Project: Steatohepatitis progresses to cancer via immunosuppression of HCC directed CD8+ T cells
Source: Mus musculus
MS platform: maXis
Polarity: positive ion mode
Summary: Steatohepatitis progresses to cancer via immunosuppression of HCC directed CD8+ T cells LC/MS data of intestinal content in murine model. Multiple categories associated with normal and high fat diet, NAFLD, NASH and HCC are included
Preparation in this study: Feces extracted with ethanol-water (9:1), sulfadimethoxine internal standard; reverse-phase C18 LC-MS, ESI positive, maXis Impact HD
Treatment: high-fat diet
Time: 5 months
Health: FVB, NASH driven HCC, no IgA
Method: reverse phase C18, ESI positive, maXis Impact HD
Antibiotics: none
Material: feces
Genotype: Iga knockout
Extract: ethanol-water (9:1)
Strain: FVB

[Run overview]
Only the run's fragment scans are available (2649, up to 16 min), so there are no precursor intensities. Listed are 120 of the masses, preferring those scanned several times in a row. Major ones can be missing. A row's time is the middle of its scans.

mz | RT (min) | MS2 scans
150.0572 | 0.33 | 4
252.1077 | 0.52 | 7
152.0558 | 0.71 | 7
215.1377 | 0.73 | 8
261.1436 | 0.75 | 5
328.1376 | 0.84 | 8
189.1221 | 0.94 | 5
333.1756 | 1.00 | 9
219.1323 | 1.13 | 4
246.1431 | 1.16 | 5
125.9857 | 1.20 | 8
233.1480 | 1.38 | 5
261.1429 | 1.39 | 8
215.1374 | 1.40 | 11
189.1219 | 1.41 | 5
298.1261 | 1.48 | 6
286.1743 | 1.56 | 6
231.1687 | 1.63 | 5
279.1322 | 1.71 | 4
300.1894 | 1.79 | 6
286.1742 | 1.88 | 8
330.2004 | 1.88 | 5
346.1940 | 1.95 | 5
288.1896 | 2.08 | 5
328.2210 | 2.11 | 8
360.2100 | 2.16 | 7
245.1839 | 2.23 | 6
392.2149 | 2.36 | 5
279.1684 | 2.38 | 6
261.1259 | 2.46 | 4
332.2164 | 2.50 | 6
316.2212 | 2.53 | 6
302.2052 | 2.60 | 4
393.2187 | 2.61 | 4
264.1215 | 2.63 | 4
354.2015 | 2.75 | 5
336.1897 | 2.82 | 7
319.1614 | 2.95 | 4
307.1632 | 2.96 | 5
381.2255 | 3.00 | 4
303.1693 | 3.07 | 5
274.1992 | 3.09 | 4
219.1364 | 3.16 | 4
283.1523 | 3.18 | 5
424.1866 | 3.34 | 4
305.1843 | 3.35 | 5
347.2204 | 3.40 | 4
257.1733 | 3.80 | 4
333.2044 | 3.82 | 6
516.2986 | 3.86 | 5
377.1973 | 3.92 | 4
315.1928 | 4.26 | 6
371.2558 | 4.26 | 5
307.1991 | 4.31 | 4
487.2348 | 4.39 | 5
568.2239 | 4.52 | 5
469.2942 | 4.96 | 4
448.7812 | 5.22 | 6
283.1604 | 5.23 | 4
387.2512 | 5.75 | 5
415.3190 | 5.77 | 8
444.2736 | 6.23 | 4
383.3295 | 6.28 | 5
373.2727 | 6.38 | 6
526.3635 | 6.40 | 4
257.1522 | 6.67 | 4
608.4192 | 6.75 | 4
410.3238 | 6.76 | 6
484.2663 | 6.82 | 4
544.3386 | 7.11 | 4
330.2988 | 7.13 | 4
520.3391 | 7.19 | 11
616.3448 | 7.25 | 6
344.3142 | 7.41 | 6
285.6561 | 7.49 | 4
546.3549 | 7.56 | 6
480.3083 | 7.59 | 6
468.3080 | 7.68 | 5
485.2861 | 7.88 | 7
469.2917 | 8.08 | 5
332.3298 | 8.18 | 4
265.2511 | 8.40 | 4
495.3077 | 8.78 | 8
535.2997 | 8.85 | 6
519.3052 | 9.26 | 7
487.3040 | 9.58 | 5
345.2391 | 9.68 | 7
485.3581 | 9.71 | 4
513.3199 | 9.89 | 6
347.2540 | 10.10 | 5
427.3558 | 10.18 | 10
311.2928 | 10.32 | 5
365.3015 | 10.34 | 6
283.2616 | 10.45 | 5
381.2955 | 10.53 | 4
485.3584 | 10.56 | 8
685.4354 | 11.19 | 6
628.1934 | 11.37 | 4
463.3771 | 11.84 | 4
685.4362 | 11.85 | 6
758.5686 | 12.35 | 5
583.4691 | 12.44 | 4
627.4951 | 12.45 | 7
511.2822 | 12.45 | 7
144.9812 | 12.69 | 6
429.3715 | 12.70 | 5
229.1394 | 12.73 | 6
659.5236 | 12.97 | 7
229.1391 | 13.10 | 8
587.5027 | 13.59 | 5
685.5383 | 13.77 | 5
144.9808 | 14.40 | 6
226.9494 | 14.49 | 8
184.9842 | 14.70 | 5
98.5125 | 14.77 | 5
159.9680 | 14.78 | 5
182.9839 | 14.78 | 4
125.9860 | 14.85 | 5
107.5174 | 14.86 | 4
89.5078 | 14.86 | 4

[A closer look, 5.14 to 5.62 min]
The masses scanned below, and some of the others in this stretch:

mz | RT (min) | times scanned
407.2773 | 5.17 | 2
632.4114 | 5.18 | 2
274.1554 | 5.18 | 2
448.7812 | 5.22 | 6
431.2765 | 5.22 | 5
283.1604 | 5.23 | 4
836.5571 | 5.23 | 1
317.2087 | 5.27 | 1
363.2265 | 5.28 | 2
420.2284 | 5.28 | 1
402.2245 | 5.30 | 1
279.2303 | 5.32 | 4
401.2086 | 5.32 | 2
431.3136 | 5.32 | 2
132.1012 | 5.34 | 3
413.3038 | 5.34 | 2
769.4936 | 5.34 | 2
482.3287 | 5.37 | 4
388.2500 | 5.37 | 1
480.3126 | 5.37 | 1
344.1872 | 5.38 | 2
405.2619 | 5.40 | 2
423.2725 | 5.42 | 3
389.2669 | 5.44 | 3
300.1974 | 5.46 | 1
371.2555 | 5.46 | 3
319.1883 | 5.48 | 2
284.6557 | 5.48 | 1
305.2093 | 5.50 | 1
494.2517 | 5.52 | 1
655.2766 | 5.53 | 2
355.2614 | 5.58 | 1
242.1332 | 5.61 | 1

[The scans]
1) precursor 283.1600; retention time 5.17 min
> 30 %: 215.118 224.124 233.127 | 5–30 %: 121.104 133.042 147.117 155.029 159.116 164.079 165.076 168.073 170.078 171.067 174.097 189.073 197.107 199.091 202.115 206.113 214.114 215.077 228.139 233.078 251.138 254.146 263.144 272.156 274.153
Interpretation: Ion formula probably C12H24N2NaO4+. This scan alone may not settle the call. Estimated probability 0.78.

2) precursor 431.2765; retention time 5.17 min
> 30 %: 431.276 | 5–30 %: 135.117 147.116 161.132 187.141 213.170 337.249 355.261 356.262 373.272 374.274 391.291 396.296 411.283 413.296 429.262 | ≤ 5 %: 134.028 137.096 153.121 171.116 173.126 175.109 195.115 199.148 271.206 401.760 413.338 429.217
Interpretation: Ion formula probably C24H40NaO5+. Estimated probability 0.58.

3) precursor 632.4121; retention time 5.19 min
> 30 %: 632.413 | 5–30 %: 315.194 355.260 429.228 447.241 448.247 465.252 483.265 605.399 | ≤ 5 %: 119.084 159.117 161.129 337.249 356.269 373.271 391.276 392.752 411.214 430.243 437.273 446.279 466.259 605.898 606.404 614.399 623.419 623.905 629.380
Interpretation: Losses from the precursor: H2O to 614.399, HCN to 605.399.

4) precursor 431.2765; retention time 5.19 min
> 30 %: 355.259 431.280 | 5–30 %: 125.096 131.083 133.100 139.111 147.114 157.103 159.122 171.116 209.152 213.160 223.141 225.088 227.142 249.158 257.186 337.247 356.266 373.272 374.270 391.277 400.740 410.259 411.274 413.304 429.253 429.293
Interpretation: The ion is C24H40NaO5+. This scan alone may not settle the call. Estimated probability 0.96.

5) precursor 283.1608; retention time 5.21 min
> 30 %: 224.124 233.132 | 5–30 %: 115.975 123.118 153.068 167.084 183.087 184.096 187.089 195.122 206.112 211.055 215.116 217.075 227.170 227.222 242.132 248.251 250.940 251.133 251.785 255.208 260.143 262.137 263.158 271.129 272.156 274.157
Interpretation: Losses from the precursor: CH4O to 251.133. Ion formula probably C12H24N2NaO4+. This scan alone may not settle the call. Estimated probability 0.83.

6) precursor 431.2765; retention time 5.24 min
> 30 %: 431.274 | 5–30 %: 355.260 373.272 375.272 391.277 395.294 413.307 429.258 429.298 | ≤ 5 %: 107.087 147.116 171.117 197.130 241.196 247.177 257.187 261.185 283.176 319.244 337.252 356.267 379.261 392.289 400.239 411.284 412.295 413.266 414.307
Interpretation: Losses from the precursor: H2O to 413.266. The ion is C24H40NaO5+. This scan alone may not settle the call. Estimated probability 0.97.

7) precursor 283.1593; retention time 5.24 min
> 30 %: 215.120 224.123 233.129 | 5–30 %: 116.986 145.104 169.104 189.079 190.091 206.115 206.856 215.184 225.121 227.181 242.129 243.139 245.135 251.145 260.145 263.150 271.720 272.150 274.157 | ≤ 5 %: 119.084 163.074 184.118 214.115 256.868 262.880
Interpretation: Ion formula probably C12H24N2NaO4+. This scan alone may not settle the call. Much of the strong signal is not assigned to this ion.

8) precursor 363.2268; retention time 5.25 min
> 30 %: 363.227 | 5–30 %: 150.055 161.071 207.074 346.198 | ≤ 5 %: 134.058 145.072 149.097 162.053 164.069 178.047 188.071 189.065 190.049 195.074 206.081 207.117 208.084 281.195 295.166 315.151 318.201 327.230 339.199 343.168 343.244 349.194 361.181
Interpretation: Losses from the precursor: NH3 to 346.198. Ion formula probably C20H31N2O4+. This scan alone may not settle the call. Estimated probability 0.73.

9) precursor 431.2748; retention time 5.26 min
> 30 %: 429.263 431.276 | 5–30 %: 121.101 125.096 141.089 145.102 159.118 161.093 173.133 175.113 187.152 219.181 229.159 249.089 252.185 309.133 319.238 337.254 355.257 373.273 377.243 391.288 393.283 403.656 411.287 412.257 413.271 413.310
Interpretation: Losses from the precursor: 3 H2O to 377.243. The ion is C24H40NaO5+. This scan alone may not settle the call.

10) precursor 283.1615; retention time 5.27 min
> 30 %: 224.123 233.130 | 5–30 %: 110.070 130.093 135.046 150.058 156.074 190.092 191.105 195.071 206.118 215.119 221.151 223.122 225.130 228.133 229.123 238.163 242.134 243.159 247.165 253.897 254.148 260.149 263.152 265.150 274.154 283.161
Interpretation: Ion formula probably C12H24N2NaO4+. This scan alone may not settle the call. Estimated probability 0.83.

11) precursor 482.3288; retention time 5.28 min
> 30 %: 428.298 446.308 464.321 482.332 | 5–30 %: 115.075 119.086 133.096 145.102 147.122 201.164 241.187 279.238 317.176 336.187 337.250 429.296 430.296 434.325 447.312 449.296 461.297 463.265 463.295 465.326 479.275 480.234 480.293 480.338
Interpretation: Losses from the precursor: H2O to 464.321, 2 H2O to 446.308, CH4S to 434.325, 3 H2O to 428.298. [M+H]+ of C27H47NO4S; a weak lead is CSCCNC(=O)CCC(C)C1CCC2C3C(O)CC4CC(O)CCC4(C)C3CC(O)C12C or something close to it. Estimated probability 0.52. Likely class: Steroids and steroid derivatives. This scan alone may not settle the call.
Ranked candidates for C27H47NO4S [M+H]+:
- CSCCNC(=O)CCC(C)C1CCC2C3C(O)CC4CC(O)CCC4(C)C3CC(O)C12C: 0.37
- CSCCNC(=O)CCC(C)C1CCC2C3C(O)C(O)C4CC(O)CCC4(C)C3CCC12C: 0.11
- other: 0.52

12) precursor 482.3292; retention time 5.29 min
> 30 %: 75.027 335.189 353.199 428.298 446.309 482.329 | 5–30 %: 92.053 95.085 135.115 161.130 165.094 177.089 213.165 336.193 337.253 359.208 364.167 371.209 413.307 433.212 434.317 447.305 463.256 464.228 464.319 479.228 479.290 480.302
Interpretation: Losses from the precursor: H2O to 464.319, 2 H2O to 446.309, 3 H2O to 428.298. [M+H]+ of C27H47NO4S; a weak lead is CSCCNC(=O)CCC(C)C1CCC2C3C(O)CC4CC(O)CCC4(C)C3CC(O)C12C or something close to it. Estimated probability 0.52. Likely class: Steroids and steroid derivatives. This scan alone may not settle the call.
Ranked candidates for C27H47NO4S [M+H]+:
- CSCCNC(=O)CCC(C)C1CCC2C3C(O)CC4CC(O)CCC4(C)C3CC(O)C12C: 0.37
- CSCCNC(=O)CCC(C)C1CCC2C3C(O)C(O)C4CC(O)CCC4(C)C3CCC12C: 0.11
- other: 0.52

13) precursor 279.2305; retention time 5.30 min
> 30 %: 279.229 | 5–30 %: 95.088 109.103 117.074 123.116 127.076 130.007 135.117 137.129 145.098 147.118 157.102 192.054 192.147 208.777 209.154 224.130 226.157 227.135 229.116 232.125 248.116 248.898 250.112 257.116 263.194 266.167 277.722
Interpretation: Ion formula probably C18H31O2+.

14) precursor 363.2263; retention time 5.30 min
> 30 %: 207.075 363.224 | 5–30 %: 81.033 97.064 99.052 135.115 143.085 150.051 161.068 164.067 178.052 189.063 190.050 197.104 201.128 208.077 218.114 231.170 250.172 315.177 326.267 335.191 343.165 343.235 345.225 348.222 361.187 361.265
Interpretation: Ion formula probably C20H31N2O4+. This scan alone may not settle the call. Estimated probability 0.71.

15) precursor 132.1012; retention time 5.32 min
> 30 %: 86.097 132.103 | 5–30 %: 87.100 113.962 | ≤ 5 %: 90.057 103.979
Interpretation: Losses from the precursor: CH2O2 to 86.097. [M+H]+ of C6H13NO2; a weak lead is Leucine, CC(C)CC(N)C(=O)O or something close to it. Estimated probability 0.61. Likely class: Carboxylic acids and derivatives.

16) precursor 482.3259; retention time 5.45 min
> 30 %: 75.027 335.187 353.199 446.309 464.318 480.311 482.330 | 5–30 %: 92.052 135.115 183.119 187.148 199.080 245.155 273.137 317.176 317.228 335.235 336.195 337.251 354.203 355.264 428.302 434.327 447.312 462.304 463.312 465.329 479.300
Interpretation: C27H48NO4S+; most likely C27H47NO4S as [M+H]+. No structure assigned. Estimated probability 0.94. Likely class: Steroids and steroid derivatives.
Ranked candidates for C27H47NO4S [M+H]+:
- CSCCNC(=O)CCC(C)C1CCC2C3C(O)C(O)C4CC(O)CCC4(C)C3CCC12C: 0.26
- CSCCNC(=O)CCC(C)C1CCC2C3C(O)CC4CC(O)CCC4(C)C3CC(O)C12C: 0.11
- CSCCNC1CCC2(C)C(C1)CC(O)C1C2CC(O)C2(C)C(C(C)CCC(=O)O)CCC12: 0.07
- other: 0.56

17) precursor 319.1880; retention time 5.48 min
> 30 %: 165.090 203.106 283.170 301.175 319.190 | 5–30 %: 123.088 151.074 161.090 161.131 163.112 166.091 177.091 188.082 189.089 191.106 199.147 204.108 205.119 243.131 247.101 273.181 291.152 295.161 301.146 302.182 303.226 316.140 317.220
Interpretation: The ion is C19H27O4+. Estimated probability 0.92.

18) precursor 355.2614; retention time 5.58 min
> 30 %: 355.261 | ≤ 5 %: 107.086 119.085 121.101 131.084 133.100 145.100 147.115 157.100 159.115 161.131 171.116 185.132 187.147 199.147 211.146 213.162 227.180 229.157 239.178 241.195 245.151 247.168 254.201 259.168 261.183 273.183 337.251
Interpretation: The ion is C24H35O2+. Estimated probability 1.00. Likely class: Steroids and steroid derivatives. Possibly formed in the source.

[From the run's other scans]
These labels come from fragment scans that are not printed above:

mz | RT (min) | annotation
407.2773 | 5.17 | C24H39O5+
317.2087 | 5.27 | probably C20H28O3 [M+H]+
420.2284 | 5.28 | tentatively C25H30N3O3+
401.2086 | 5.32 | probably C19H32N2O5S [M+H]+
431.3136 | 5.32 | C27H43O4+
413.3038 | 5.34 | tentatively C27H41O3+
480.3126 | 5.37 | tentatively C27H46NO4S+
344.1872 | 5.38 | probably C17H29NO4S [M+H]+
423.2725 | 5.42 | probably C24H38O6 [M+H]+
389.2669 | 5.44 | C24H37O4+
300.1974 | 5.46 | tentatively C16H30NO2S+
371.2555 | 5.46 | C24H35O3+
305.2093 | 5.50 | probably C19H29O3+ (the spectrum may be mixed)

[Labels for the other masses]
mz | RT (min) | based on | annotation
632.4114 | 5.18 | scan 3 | unknown
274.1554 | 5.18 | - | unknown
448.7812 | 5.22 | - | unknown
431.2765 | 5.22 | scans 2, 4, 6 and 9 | tentatively C24H40NaO5+
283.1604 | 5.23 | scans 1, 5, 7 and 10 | tentatively C12H24N2NaO4+
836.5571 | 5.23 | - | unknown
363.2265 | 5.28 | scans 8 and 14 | tentatively C20H31N2O4+
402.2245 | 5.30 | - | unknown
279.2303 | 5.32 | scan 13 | tentatively C18H31O2+
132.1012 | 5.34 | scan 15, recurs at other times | tentatively Leucine or an isomer, C6H13NO2 [M+H]+ (perhaps background, or a peak's tail)
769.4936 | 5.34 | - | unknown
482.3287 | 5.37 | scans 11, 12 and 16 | tentatively CSCCNC(=O)CCC(C)C1CCC2C3C(O)CC4CC(O)CCC4(C)C3CC(O)C12C or an isomer, C27H47NO4S [M+H]+
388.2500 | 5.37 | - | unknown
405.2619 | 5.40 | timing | probably [M+H-H2O]+ of the molecule that gives 423.2725 (C24H38O6)
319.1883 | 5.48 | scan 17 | C19H27O4+
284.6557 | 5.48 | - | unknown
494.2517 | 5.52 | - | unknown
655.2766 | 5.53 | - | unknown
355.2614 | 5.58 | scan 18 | C24H35O2+
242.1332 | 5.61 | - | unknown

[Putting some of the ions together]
- At 5.42 min, 2 masses probably come from one molecule, C24H38O6: 423.2725 [M+H]+ and 405.2619 [M+H-H2O]+.